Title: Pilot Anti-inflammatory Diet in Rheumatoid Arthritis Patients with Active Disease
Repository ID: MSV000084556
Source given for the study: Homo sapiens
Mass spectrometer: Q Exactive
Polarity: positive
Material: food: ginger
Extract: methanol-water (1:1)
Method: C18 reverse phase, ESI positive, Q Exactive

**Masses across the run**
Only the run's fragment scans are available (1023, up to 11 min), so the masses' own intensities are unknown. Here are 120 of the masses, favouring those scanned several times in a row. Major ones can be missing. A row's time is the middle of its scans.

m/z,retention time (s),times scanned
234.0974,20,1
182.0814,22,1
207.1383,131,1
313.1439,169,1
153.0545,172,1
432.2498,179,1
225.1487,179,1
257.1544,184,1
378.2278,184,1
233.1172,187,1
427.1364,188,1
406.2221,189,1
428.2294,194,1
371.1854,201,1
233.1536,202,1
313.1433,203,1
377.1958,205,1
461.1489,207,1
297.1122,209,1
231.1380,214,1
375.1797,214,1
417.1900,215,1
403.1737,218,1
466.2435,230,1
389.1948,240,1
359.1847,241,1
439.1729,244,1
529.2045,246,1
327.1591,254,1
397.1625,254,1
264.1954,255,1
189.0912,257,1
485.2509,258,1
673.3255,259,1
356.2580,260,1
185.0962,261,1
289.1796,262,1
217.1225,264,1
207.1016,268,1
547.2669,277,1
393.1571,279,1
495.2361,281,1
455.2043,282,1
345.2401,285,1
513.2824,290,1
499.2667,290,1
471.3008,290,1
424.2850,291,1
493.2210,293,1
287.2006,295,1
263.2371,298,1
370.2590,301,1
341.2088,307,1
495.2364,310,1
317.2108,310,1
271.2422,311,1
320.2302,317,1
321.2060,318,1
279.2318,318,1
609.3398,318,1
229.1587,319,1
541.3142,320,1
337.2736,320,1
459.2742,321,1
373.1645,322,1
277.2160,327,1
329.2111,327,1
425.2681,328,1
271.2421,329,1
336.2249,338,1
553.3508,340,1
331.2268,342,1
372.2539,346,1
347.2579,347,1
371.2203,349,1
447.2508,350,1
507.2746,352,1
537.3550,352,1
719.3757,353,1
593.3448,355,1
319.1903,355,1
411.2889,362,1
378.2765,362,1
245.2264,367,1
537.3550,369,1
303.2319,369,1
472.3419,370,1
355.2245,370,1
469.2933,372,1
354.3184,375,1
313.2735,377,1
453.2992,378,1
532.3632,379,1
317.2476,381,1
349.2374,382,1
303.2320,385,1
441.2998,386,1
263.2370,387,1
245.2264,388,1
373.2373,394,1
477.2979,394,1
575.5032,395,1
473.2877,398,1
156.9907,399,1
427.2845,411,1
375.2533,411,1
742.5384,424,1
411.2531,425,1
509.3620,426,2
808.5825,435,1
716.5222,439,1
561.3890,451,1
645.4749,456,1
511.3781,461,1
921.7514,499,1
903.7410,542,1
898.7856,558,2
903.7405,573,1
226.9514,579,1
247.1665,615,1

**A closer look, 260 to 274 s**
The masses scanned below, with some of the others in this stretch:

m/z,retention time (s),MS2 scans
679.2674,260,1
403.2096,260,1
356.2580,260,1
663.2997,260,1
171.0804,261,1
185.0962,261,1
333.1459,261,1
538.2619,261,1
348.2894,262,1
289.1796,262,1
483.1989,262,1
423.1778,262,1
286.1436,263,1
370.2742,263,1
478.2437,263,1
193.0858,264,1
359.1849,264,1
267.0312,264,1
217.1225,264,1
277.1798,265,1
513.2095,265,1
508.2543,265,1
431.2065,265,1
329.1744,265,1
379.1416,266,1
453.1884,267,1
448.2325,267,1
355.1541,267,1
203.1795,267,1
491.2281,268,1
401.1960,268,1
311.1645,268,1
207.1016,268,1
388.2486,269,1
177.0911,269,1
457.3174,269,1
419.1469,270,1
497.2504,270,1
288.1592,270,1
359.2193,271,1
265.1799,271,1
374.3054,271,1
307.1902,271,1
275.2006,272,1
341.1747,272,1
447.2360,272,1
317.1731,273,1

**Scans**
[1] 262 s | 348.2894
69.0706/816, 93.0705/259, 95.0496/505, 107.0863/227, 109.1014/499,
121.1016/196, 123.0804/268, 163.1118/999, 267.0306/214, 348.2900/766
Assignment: Composition C22H38NO2+; not identified further.
Peak formulas, by exact mass:
- 348.2900 = C22H38NO2+ (precursor)
- 163.1118 = C11H15O+
- 123.0804 = C8H11O+
- 121.1016 = C9H13+
- 109.1014 = C8H13+
- 107.0863 = C8H11+
- 95.0496 = C6H7O+
- 93.0705 = C7H9+
- 69.0706 = C5H9+

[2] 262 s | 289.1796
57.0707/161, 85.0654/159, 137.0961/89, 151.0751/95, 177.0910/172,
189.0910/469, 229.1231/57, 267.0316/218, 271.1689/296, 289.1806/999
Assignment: Composition C18H25O3+; not identified further.
Peak formulas, by exact mass:
- 289.1806 = C18H25O3+ (precursor)
- 271.1689 = C18H23O2+ (loss of H2O)
- 229.1231 = C15H17O2+ (loss of C3H8O)
- 189.0910 = C12H13O2+
- 177.0910 = C11H13O2+
- 151.0751 = C9H11O2+
- 137.0961 = C9H13O+
- 85.0654 = C5H9O+
- 57.0707 = C4H9+

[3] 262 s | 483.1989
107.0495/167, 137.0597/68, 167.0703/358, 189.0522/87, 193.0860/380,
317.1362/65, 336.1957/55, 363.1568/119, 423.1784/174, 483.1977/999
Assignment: Ion C25H32NaO8+, likely [M+Na]+ of C25H32O8; structure open. Likely class: Diarylheptanoids.
Ranked candidates for C25H32O8 [M+Na]+:
- COc1cc(CCC(CC(CCc2ccc(O)cc2)OC(C)=O)OC(C)=O)cc(OC)c1O: 48%
- none of these: 52%
Peak formulas, by exact mass:
- 483.1977 = C25H32NaO8+ (precursor)
- 423.1784 = C23H28NaO6+ (loss of C2H4O2)
- 363.1568 = C21H24NaO4+
- 317.1362 = C16H22NaO5+
- 193.0860 = C11H13O3+
- 189.0522 = C9H10NaO3+
- 167.0703 = C9H11O3+
- 107.0495 = C7H7O+

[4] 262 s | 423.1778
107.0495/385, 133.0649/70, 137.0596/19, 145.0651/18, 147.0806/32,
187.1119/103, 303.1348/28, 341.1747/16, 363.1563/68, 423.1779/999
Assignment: Tentative composition C23H28NaO6+.
Peak formulas, by exact mass:
- 423.1779 = C23H28NaO6+ (precursor)
- 363.1563 = C21H24NaO4+ (loss of C2H4O2)
- 341.1747 = C21H25O4+ (loss of C2H3NaO2)
- 187.1119 = C13H15O+
- 147.0806 = C10H11O+
- 145.0651 = C10H9O+
- 133.0649 = C9H9O+
- 107.0495 = C7H7O+

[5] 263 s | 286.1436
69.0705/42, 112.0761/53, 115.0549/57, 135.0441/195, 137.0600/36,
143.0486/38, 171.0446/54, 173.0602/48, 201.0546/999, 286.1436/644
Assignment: Putatively Piperine (C17H19NO3, [M+H]+): O=C(C=CC=Cc1ccc2c(c1)OCO2)N1CCCCC1 Stereochemistry is not determined. (Alkaloids and derivatives).
Peak formulas, by exact mass:
- 286.1436 = C17H20NO3+ (precursor)
- 201.0546 = C12H9O3+ (loss of C5H11N)
- 173.0602 = C11H9O2+
- 171.0446 = C11H7O2+
- 143.0486 = C10H7O+
- 135.0441 = C8H7O2+
- 115.0549 = C9H7+
- 112.0761 = C6H10NO+

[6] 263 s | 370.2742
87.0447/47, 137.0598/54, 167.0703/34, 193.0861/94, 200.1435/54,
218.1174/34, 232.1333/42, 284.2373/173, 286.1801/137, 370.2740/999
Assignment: Composition C24H36NO2+; not identified further.
Peak formulas, by exact mass:
- 370.2740 = C24H36NO2+ (precursor)
- 286.1801 = C18H24NO2+ (loss of C6H12)
- 284.2373 = C20H30N+ (loss of C4H6O2)
- 232.1333 = C14H18NO2+
- 218.1174 = C13H16NO2+
- 200.1435 = C14H18N+
- 87.0447 = C4H7O2+

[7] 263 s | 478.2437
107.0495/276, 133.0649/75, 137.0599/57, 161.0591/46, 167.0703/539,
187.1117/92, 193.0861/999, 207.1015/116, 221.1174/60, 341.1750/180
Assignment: Elutes with scan 3, and the two masses fit one molecule, C25H32O8, as [M+Na]+ there and [M+NH4]+ here. Likely COc1cc(CCC(CC(CCc2ccc(O)cc2)OC(C)=O)OC(C)=O)cc(OC)c1O (C25H32O8, [M+NH4]+). Likely class: Diarylheptanoids.
Ranked candidates for C25H32O8 [M+NH4]+:
- COc1cc(CCC(CC(CCc2ccc(O)cc2)OC(C)=O)OC(C)=O)cc(OC)c1O: 82%
- none of these: 18%
Peak formulas, by exact mass:
- 341.1750 = C21H25O4+
- 221.1174 = C13H17O3+
- 207.1015 = C12H15O3+
- 193.0861 = C11H13O3+
- 187.1117 = C13H15O+
- 167.0703 = C9H11O3+
- 161.0591 = C10H9O2+
- 133.0649 = C9H9O+
- 107.0495 = C7H7O+ hydroxybenzyl

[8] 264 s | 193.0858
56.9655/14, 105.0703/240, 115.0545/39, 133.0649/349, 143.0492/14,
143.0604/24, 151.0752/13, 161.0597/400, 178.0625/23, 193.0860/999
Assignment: Composition C11H13O3+; not identified further. Likely class: Phenols.
Peak formulas, by exact mass:
- 193.0860 = C11H13O3+ (precursor)
- 161.0597 = C10H9O2+ (loss of CH4O)
- 133.0649 = C9H9O+ (loss of C2H4O2)
- 115.0545 = C9H7+ (loss of C2H6O3)
- 105.0703 = C8H9+ (loss of C3H4O3)

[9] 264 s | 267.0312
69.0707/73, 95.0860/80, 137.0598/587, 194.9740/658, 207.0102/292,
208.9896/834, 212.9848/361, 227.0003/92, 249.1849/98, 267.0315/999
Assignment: Precursor loses C2H4O2 to 207.0102.

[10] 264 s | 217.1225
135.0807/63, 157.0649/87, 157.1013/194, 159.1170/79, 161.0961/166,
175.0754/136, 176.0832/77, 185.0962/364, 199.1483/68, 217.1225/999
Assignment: Composition C14H17O2+; not identified further.
Peak formulas, by exact mass:
- 217.1225 = C14H17O2+ (precursor)
- 185.0962 = C13H13O+ (loss of CH4O)
- 176.0832 = C11H12O2+•
- 175.0754 = C11H11O2+ (loss of C3H6)
- 161.0961 = C11H13O+ (loss of C3H4O)
- 159.1170 = C12H15+ (loss of C2H2O2)
- 157.1013 = C12H13+ (loss of C2H4O2)
- 157.0649 = C11H9O+ (loss of C3H8O)
- 135.0807 = C9H11O+ (loss of C5H6O)

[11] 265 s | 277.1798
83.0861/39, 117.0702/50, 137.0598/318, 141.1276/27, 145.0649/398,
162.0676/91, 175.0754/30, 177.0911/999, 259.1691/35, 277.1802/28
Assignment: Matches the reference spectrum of 6-Gingerol. Formula C17H26O4, ion [M+H-H2O]+, structure CCCCCC(O)CC(=O)CCc1ccc(O)c(OC)c1. Class: Benzenoids / Phenols.
Peak formulas, by exact mass:
- 277.1802 = C17H25O3+ (precursor)
- 259.1691 = C17H23O2+ (loss of H2O)
- 177.0911 = C11H13O2+
- 175.0754 = C11H11O2+
- 145.0649 = C10H9O+
- 141.1276 = C9H17O+
- 117.0702 = C9H9+
- 83.0861 = C6H11+

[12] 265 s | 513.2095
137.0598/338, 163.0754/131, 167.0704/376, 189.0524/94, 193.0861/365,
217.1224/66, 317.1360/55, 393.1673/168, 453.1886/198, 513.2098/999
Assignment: [M+Na]+ of C26H34O9; best candidate, uncertain: COc1cc(CCC(CC(CCc2cc(OC)c(O)c(OC)c2)OC(C)=O)OC(C)=O)ccc1O. Likely class: Diarylheptanoids.
Ranked candidates for C26H34O9 [M+Na]+:
- COc1cc(CCC(CC(CCc2cc(OC)c(O)c(OC)c2)OC(C)=O)OC(C)=O)ccc1O: 64%
- none of these: 36%
Peak formulas, by exact mass:
- 513.2098 = C26H34NaO9+ (precursor)
- 453.1886 = C24H30NaO7+ (loss of C2H4O2)
- 393.1673 = C22H26NaO5+
- 317.1360 = C16H22NaO5+
- 217.1224 = C14H17O2+
- 193.0861 = C11H13O3+
- 189.0524 = C9H10NaO3+
- 167.0704 = C9H11O3+
- 163.0754 = C10H11O2+

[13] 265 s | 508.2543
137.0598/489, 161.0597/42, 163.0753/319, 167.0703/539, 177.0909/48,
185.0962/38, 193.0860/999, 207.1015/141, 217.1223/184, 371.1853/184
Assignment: Elutes with scan 12, and the two masses fit one molecule, C26H34O9, as [M+Na]+ there and [M+NH4]+ here. [M+NH4]+ of C26H34O9; best candidate, uncertain: COc1cc(CCC(CC(CCc2cc(OC)c(O)c(OC)c2)OC(C)=O)OC(C)=O)ccc1O. Likely class: Diarylheptanoids.
Ranked candidates for C26H34O9 [M+NH4]+:
- COc1cc(CCC(CC(CCc2cc(OC)c(O)c(OC)c2)OC(C)=O)OC(C)=O)ccc1O: 55%
- none of these: 45%
Peak formulas, by exact mass:
- 371.1853 = C22H27O5+
- 217.1223 = C14H17O2+
- 207.1015 = C12H15O3+
- 193.0860 = C11H13O3+
- 177.0909 = C11H13O2+
- 167.0703 = C9H11O3+
- 163.0753 = C10H11O2+
- 161.0597 = C10H9O2+

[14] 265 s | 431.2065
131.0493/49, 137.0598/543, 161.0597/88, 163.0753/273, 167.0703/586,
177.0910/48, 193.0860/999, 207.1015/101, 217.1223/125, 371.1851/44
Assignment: Composition C24H31O7+; not identified further. Likely class: Diarylheptanoids.
Peak formulas, by exact mass:
- 371.1851 = C22H27O5+ (loss of C2H4O2)
- 217.1223 = C14H17O2+
- 207.1015 = C12H15O3+
- 193.0860 = C11H13O3+
- 177.0910 = C11H13O2+
- 167.0703 = C9H11O3+
- 163.0753 = C10H11O2+
- 161.0597 = C10H9O2+
- 131.0493 = C9H7O+

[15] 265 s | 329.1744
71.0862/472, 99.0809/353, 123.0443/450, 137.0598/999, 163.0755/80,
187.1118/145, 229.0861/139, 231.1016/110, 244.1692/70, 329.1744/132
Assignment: Composition C20H25O4+; not identified further.
Peak formulas, by exact mass:
- 329.1744 = C20H25O4+ (precursor)
- 231.1016 = C14H15O3+ (loss of C6H10O)
- 229.0861 = C14H13O3+
- 187.1118 = C13H15O+
- 163.0755 = C10H11O2+
- 123.0443 = C7H7O2+
- 99.0809 = C6H11O+
- 71.0862 = C5H11+

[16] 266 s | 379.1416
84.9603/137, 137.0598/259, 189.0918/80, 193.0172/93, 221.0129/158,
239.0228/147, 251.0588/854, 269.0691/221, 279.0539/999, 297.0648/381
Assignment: Reads as metal adduct ion.

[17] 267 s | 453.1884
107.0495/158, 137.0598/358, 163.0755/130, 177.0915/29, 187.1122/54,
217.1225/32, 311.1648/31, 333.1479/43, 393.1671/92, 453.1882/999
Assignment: Tentative composition C24H30NaO7+.
Ranked candidates for C24H30O7 [M+Na]+:
- COc1cc(CCC(CC(CCc2ccc(O)cc2)OC(C)=O)OC(C)=O)ccc1O: 16%
- COc1ccc(CCC(CC(CCc2ccc(O)cc2)OC(C)=O)OC(C)=O)cc1O (in silico): 5%
- none of these: 79%
Peak formulas, by exact mass:
- 453.1882 = C24H30NaO7+ (precursor)
- 393.1671 = C22H26NaO5+ (loss of C2H4O2)
- 333.1479 = C20H22NaO3+
- 311.1648 = C20H23O3+
- 217.1225 = C14H17O2+
- 187.1122 = C13H15O+
- 177.0915 = C11H13O2+
- 163.0755 = C10H11O2+
- 107.0495 = C7H7O+

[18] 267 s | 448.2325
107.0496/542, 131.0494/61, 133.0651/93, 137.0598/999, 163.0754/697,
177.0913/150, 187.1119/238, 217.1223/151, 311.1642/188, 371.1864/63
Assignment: [M+NH4]+ of C24H30O7; a weak lead is COc1cc(CCC(CC(CCc2ccc(O)cc2)OC(C)=O)OC(C)=O)ccc1O or something close to it.
Ranked candidates for C24H30O7 [M+NH4]+:
- COc1cc(CCC(CC(CCc2ccc(O)cc2)OC(C)=O)OC(C)=O)ccc1O: 44%
- none of these: 56%
Peak formulas, by exact mass:
- 371.1864 = C22H27O5+ (loss of C2H7NO2)
- 311.1642 = C20H23O3+
- 217.1223 = C14H17O2+
- 187.1119 = C13H15O+
- 177.0913 = C11H13O2+
- 163.0754 = C10H11O2+
- 133.0651 = C9H9O+
- 131.0494 = C9H7O+
- 107.0496 = C7H7O+

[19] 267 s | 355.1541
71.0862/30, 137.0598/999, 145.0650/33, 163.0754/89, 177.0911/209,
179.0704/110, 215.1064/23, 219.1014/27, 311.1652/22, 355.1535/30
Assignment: Composition C21H23O5+; not identified further.
Peak formulas, by exact mass:
- 355.1535 = C21H23O5+ (precursor)
- 179.0704 = C10H11O3+
- 177.0911 = C11H13O2+
- 163.0754 = C10H11O2+

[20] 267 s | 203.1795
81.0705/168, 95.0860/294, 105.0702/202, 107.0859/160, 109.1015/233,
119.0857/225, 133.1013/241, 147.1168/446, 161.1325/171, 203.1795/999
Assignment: Composition C15H23+; not identified further.
Peak formulas, by exact mass:
- 203.1795 = C15H23+ (precursor)
- 161.1325 = C12H17+ (loss of C3H6)
- 147.1168 = C11H15+ (loss of C4H8)
- 133.1013 = C10H13+ (loss of C5H10)
- 119.0857 = C9H11+ (loss of C6H12)
- 109.1015 = C8H13+ (loss of C7H10)
- 107.0859 = C8H11+ (loss of C7H12)
- 105.0702 = C8H9+ (loss of C7H14)
- 95.0860 = C7H11+
- 81.0705 = C6H9+

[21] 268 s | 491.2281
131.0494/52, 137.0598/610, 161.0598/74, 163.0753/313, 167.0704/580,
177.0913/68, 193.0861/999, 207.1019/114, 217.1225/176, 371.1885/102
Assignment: Appears at about the same time as scan 12, and together they fit one molecule, C26H34O9, as [M+Na]+ there and [M+H]+ here. [M+H]+ of C26H34O9; best candidate, uncertain: COc1cc(CCC(CC(CCc2cc(OC)c(O)c(OC)c2)OC(C)=O)OC(C)=O)ccc1O. Likely class: Diarylheptanoids.
Ranked candidates for C26H34O9 [M+H]+:
- COc1cc(CCC(CC(CCc2cc(OC)c(O)c(OC)c2)OC(C)=O)OC(C)=O)ccc1O: 66%
- none of these: 34%
Peak formulas, by exact mass:
- 217.1225 = C14H17O2+
- 207.1019 = C12H15O3+
- 193.0861 = C11H13O3+
- 177.0913 = C11H13O2+
- 167.0704 = C9H11O3+
- 163.0753 = C10H11O2+
- 161.0598 = C10H9O2+
- 131.0494 = C9H7O+

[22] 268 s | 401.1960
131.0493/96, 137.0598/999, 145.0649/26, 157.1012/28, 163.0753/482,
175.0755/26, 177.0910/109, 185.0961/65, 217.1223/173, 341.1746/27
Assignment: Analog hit: Secoisolariciresinol | COc1cc(CC(CO)C(CO)Cc2ccc(O)c(OC)c2)ccc1O | [M+H-H2O]+ | delta +56.0262 | +C3H4O. Ion formula C23H29O6+. The scaffold is a hypothesis.
Peak formulas, by exact mass:
- 177.0910 = C11H13O2+
- 175.0755 = C11H11O2+
- 163.0753 = C10H11O2+
- 145.0649 = C10H9O+
- 131.0493 = C9H7O+

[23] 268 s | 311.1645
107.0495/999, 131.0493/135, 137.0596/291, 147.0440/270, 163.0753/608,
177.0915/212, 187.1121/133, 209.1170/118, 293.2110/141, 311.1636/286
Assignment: Composition C20H23O3+; not identified further.
Peak formulas, by exact mass:
- 311.1636 = C20H23O3+ (precursor)
- 209.1170 = C12H17O3+
- 187.1121 = C13H15O+
- 177.0915 = C11H13O2+
- 163.0753 = C10H11O2+
- 147.0440 = C9H7O2+
- 131.0493 = C9H7O+
- 107.0495 = C7H7O+

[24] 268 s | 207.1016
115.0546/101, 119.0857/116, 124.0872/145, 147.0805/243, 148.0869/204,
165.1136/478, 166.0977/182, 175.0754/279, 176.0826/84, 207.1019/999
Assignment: Composition C12H15O3+; not identified further.

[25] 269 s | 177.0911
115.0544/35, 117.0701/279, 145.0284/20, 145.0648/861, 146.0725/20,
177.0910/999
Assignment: Composition C11H13O2+; not identified further.
Peak formulas, by exact mass:
- 177.0910 = C11H13O2+ (precursor)
- 145.0648 = C10H9O+ (loss of CH4O)
- 117.0701 = C9H9+ (loss of C2H4O2)
- 115.0544 = C9H7+ (loss of C2H6O2)

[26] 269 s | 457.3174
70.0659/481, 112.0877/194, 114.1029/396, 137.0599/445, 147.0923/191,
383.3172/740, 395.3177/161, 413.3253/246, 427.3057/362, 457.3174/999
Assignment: Precursor loses C2H2O3 to 383.3172. Small ions: 147.0923 C9H11N2+, 114.1029 C5H12N3+.

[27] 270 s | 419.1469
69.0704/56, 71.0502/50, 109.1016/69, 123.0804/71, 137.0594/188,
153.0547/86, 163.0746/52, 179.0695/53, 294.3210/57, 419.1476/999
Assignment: Small ions: 153.0547 C8H9O3+, 123.0804 C8H11O+, 109.1016 C8H13+, 69.0704 C5H9+.

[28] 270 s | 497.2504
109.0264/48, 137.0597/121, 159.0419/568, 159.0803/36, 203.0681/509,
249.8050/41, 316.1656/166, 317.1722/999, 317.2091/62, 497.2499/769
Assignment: Tentative composition C27H38NaO7+.
Peak formulas, by exact mass:
- 497.2499 = C27H38NaO7+ (precursor)
- 317.2091 = C18H30NaO3+
- 317.1722 = C17H26NaO4+
- 316.1656 = C17H25NaO4+•
- 203.0681 = C10H12NaO3+
- 159.0419 = C8H8NaO2+
- 109.0264 = C4H6NaO2+

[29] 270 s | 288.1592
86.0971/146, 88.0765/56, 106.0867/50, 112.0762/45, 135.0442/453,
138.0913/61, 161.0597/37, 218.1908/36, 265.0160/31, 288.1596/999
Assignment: Tentative: Piperanine (C17H21NO3, [M+H]+), O=C(C=CCCc1ccc2c(c1)OCO2)N1CCCCC1, or a close isomer. Compound class: Benzodioxoles.
Peak formulas, by exact mass:
- 288.1596 = C17H22NO3+ (precursor)
- 161.0597 = C10H9O2+
- 138.0913 = C8H12NO+
- 135.0442 = C8H7O2+
- 112.0762 = C6H10NO+
- 106.0867 = C4H12NO2+
- 88.0765 = C4H10NO+
- 86.0971 = C5H12N+

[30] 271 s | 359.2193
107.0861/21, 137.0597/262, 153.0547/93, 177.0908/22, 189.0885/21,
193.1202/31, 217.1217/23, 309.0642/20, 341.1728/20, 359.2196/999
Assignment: Tentative composition C20H32NaO4+.
Peak formulas, by exact mass:
- 359.2196 = C20H32NaO4+ (precursor)
- 193.1202 = C10H18NaO2+
- 189.0885 = C10H14NaO2+
- 177.0908 = C11H13O2+
- 153.0547 = C8H9O3+
- 107.0861 = C8H11+

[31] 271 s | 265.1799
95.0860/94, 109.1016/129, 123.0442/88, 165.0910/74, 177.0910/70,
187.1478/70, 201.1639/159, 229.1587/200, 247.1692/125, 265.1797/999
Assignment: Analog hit: 12,15-dihydroxy-7-methyl-8-oxabicyclo[11.3.0]hexadeca-2,10-dien-9-one | CC1CCCC=CC2CC(O)CC2C(O)C=CC(=O)O1 | [M+H-H2O]+ | delta +2.0157 | +H2. Ion formula C16H25O3+. The formula is firmer than the structure.
Peak formulas, by exact mass:
- 265.1797 = C16H25O3+ (precursor)
- 247.1692 = C16H23O2+ (loss of H2O)
- 229.1587 = C16H21O+ (loss of 2 H2O)
- 201.1639 = C15H21+ (loss of CH2O2 + H2O)
- 187.1478 = C14H19+ (loss of C2H6O3)
- 177.0910 = C11H13O2+ (loss of C5H12O)
- 165.0910 = C10H13O2+
- 109.1016 = C8H13+
- 95.0860 = C7H11+

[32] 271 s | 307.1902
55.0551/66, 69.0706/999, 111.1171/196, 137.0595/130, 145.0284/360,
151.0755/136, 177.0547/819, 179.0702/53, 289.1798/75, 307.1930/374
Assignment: Composition C18H27O4+; not identified further.
Peak formulas, by exact mass:
- 307.1930 = C18H27O4+ (precursor)
- 289.1798 = C18H25O3+ (loss of H2O)
- 179.0702 = C10H11O3+
- 177.0547 = C10H9O3+
- 151.0755 = C9H11O2+
- 145.0284 = C9H5O2+
- 111.1171 = C8H15+
- 69.0706 = C5H9+
- 55.0551 = C4H7+

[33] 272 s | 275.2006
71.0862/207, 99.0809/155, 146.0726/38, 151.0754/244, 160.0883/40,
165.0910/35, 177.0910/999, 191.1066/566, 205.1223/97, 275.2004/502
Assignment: Composition C18H27O2+; not identified further.
Peak formulas, by exact mass:
- 275.2004 = C18H27O2+ (precursor)
- 205.1223 = C13H17O2+ (loss of C5H10)
- 191.1066 = C12H15O2+ (loss of C6H12)
- 177.0910 = C11H13O2+ (loss of C7H14)
- 151.0754 = C9H11O2+
- 99.0809 = C6H11O+
- 71.0862 = C5H11+

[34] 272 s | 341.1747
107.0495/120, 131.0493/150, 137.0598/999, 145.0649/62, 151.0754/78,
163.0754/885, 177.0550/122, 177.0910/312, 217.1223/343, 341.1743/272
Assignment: Level 3: related to the [M+H-2H2O]+ ion of Secoisolariciresinol, COc1cc(CC(CO)C(CO)Cc2ccc(O)c(OC)c2)ccc1O, with +CH2 (+14.0157 Da). That gives C21H25O4+. The formula is firmer than the structure.
Peak formulas, by exact mass:
- 341.1743 = C21H25O4+ (precursor)
- 217.1223 = C14H17O2+
- 177.0910 = C11H13O2+
- 163.0754 = C10H11O2+
- 151.0754 = C9H11O2+
- 145.0649 = C10H9O+
- 131.0493 = C9H7O+
- 107.0495 = C7H7O+

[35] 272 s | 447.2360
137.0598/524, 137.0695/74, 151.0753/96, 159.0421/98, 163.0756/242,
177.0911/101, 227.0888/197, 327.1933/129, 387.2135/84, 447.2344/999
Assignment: Tentative composition C23H36NaO7+.
Peak formulas, by exact mass:
- 447.2344 = C23H36NaO7+ (precursor)
- 387.2135 = C21H32NaO5+ (loss of C2H4O2)
- 327.1933 = C19H28NaO3+
- 227.0888 = C9H16NaO5+
- 177.0911 = C11H13O2+
- 163.0756 = C10H11O2+
- 159.0421 = C8H8NaO2+
- 151.0753 = C9H11O2+

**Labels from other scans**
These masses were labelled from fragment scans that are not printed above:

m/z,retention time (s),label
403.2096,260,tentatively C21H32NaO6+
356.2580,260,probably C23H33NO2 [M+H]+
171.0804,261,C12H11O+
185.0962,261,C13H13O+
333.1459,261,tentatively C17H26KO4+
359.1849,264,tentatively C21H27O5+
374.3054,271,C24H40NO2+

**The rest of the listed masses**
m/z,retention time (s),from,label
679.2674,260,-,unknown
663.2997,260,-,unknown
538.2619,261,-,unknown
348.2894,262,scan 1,C22H38NO2+
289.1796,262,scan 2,C18H25O3+
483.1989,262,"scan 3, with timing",probably [M+Na]+ of the molecule that gives 478.2437 (C25H32O8)
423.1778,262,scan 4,tentatively C23H28NaO6+
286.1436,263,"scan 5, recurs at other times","putatively Piperine, C17H19NO3 [M+H]+ (perhaps background, or a peak's tail)"
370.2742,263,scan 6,C24H36NO2+
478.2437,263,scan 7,"likely COc1cc(CCC(CC(CCc2ccc(O)cc2)OC(C)=O)OC(C)=O)cc(OC)c1O, C25H32O8 [M+NH4]+"
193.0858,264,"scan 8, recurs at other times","C11H13O3+ (perhaps background, or a peak's tail)"
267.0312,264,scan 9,unknown
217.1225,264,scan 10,C14H17O2+
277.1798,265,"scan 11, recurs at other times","putatively 6-Gingerol, C17H26O4 [M+H-H2O]+ (perhaps background, or a peak's tail)"
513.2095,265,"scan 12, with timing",probably [M+Na]+ of the molecule that gives 491.2281 (C26H34O9)
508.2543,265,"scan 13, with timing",probably [M+NH4]+ of the molecule that gives 491.2281 (C26H34O9)
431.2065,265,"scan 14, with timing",probably [M+H]+ of the molecule that gives 448.2325 (C24H30O7)
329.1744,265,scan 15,C20H25O4+
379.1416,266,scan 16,probably a metal adduct ion
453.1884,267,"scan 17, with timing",probably [M+Na]+ of the molecule that gives 448.2325 (C24H30O7)
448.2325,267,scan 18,"tentatively COc1cc(CCC(CC(CCc2ccc(O)cc2)OC(C)=O)OC(C)=O)ccc1O or an isomer, C24H30O7 [M+NH4]+"
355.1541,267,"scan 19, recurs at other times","C21H23O5+ (perhaps background, or a peak's tail)"
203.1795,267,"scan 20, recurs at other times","C15H23+ (perhaps background, or a peak's tail)"
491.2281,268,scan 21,"tentatively COc1cc(CCC(CC(CCc2cc(OC)c(O)c(OC)c2)OC(C)=O)OC(C)=O)ccc1O, C26H34O9 [M+H]+"
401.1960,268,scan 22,C23H29O6+
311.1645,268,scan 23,C20H23O3+
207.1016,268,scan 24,probably C12H15O3+
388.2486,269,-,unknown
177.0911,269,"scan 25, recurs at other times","C11H13O2+ (perhaps background, or a peak's tail)"
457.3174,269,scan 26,unknown
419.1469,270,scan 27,unknown
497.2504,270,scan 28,tentatively C27H38NaO7+
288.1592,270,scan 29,"tentatively Piperanine or an isomer, C17H21NO3 [M+H]+"
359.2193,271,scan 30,tentatively C20H32NaO4+
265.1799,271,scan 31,C16H25O3+
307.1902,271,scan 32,C18H27O4+
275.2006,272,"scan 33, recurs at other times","C18H27O2+ (perhaps background, or a peak's tail)"
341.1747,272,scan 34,C21H25O4+
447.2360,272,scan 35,tentatively C23H36NaO7+
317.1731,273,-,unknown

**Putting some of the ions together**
- At 263 s, 2 masses probably come from one molecule, likely COc1cc(CCC(CC(CCc2ccc(O)cc2)OC(C)=O)OC(C)=O)cc(OC)c1O (C25H32O8): 478.2437 [M+NH4]+ and 483.1989 [M+Na]+.
- At 267 s, 3 masses probably come from one molecule, tentatively COc1cc(CCC(CC(CCc2ccc(O)cc2)OC(C)=O)OC(C)=O)ccc1O or an isomer (C24H30O7): 448.2325 [M+NH4]+, 431.2065 [M+H]+ and 453.1884 [M+Na]+.
- At 268 s, 3 masses probably come from one molecule, tentatively COc1cc(CCC(CC(CCc2cc(OC)c(O)c(OC)c2)OC(C)=O)OC(C)=O)ccc1O (C26H34O9): 491.2281 [M+H]+, 513.2095 [M+Na]+ and 508.2543 [M+NH4]+.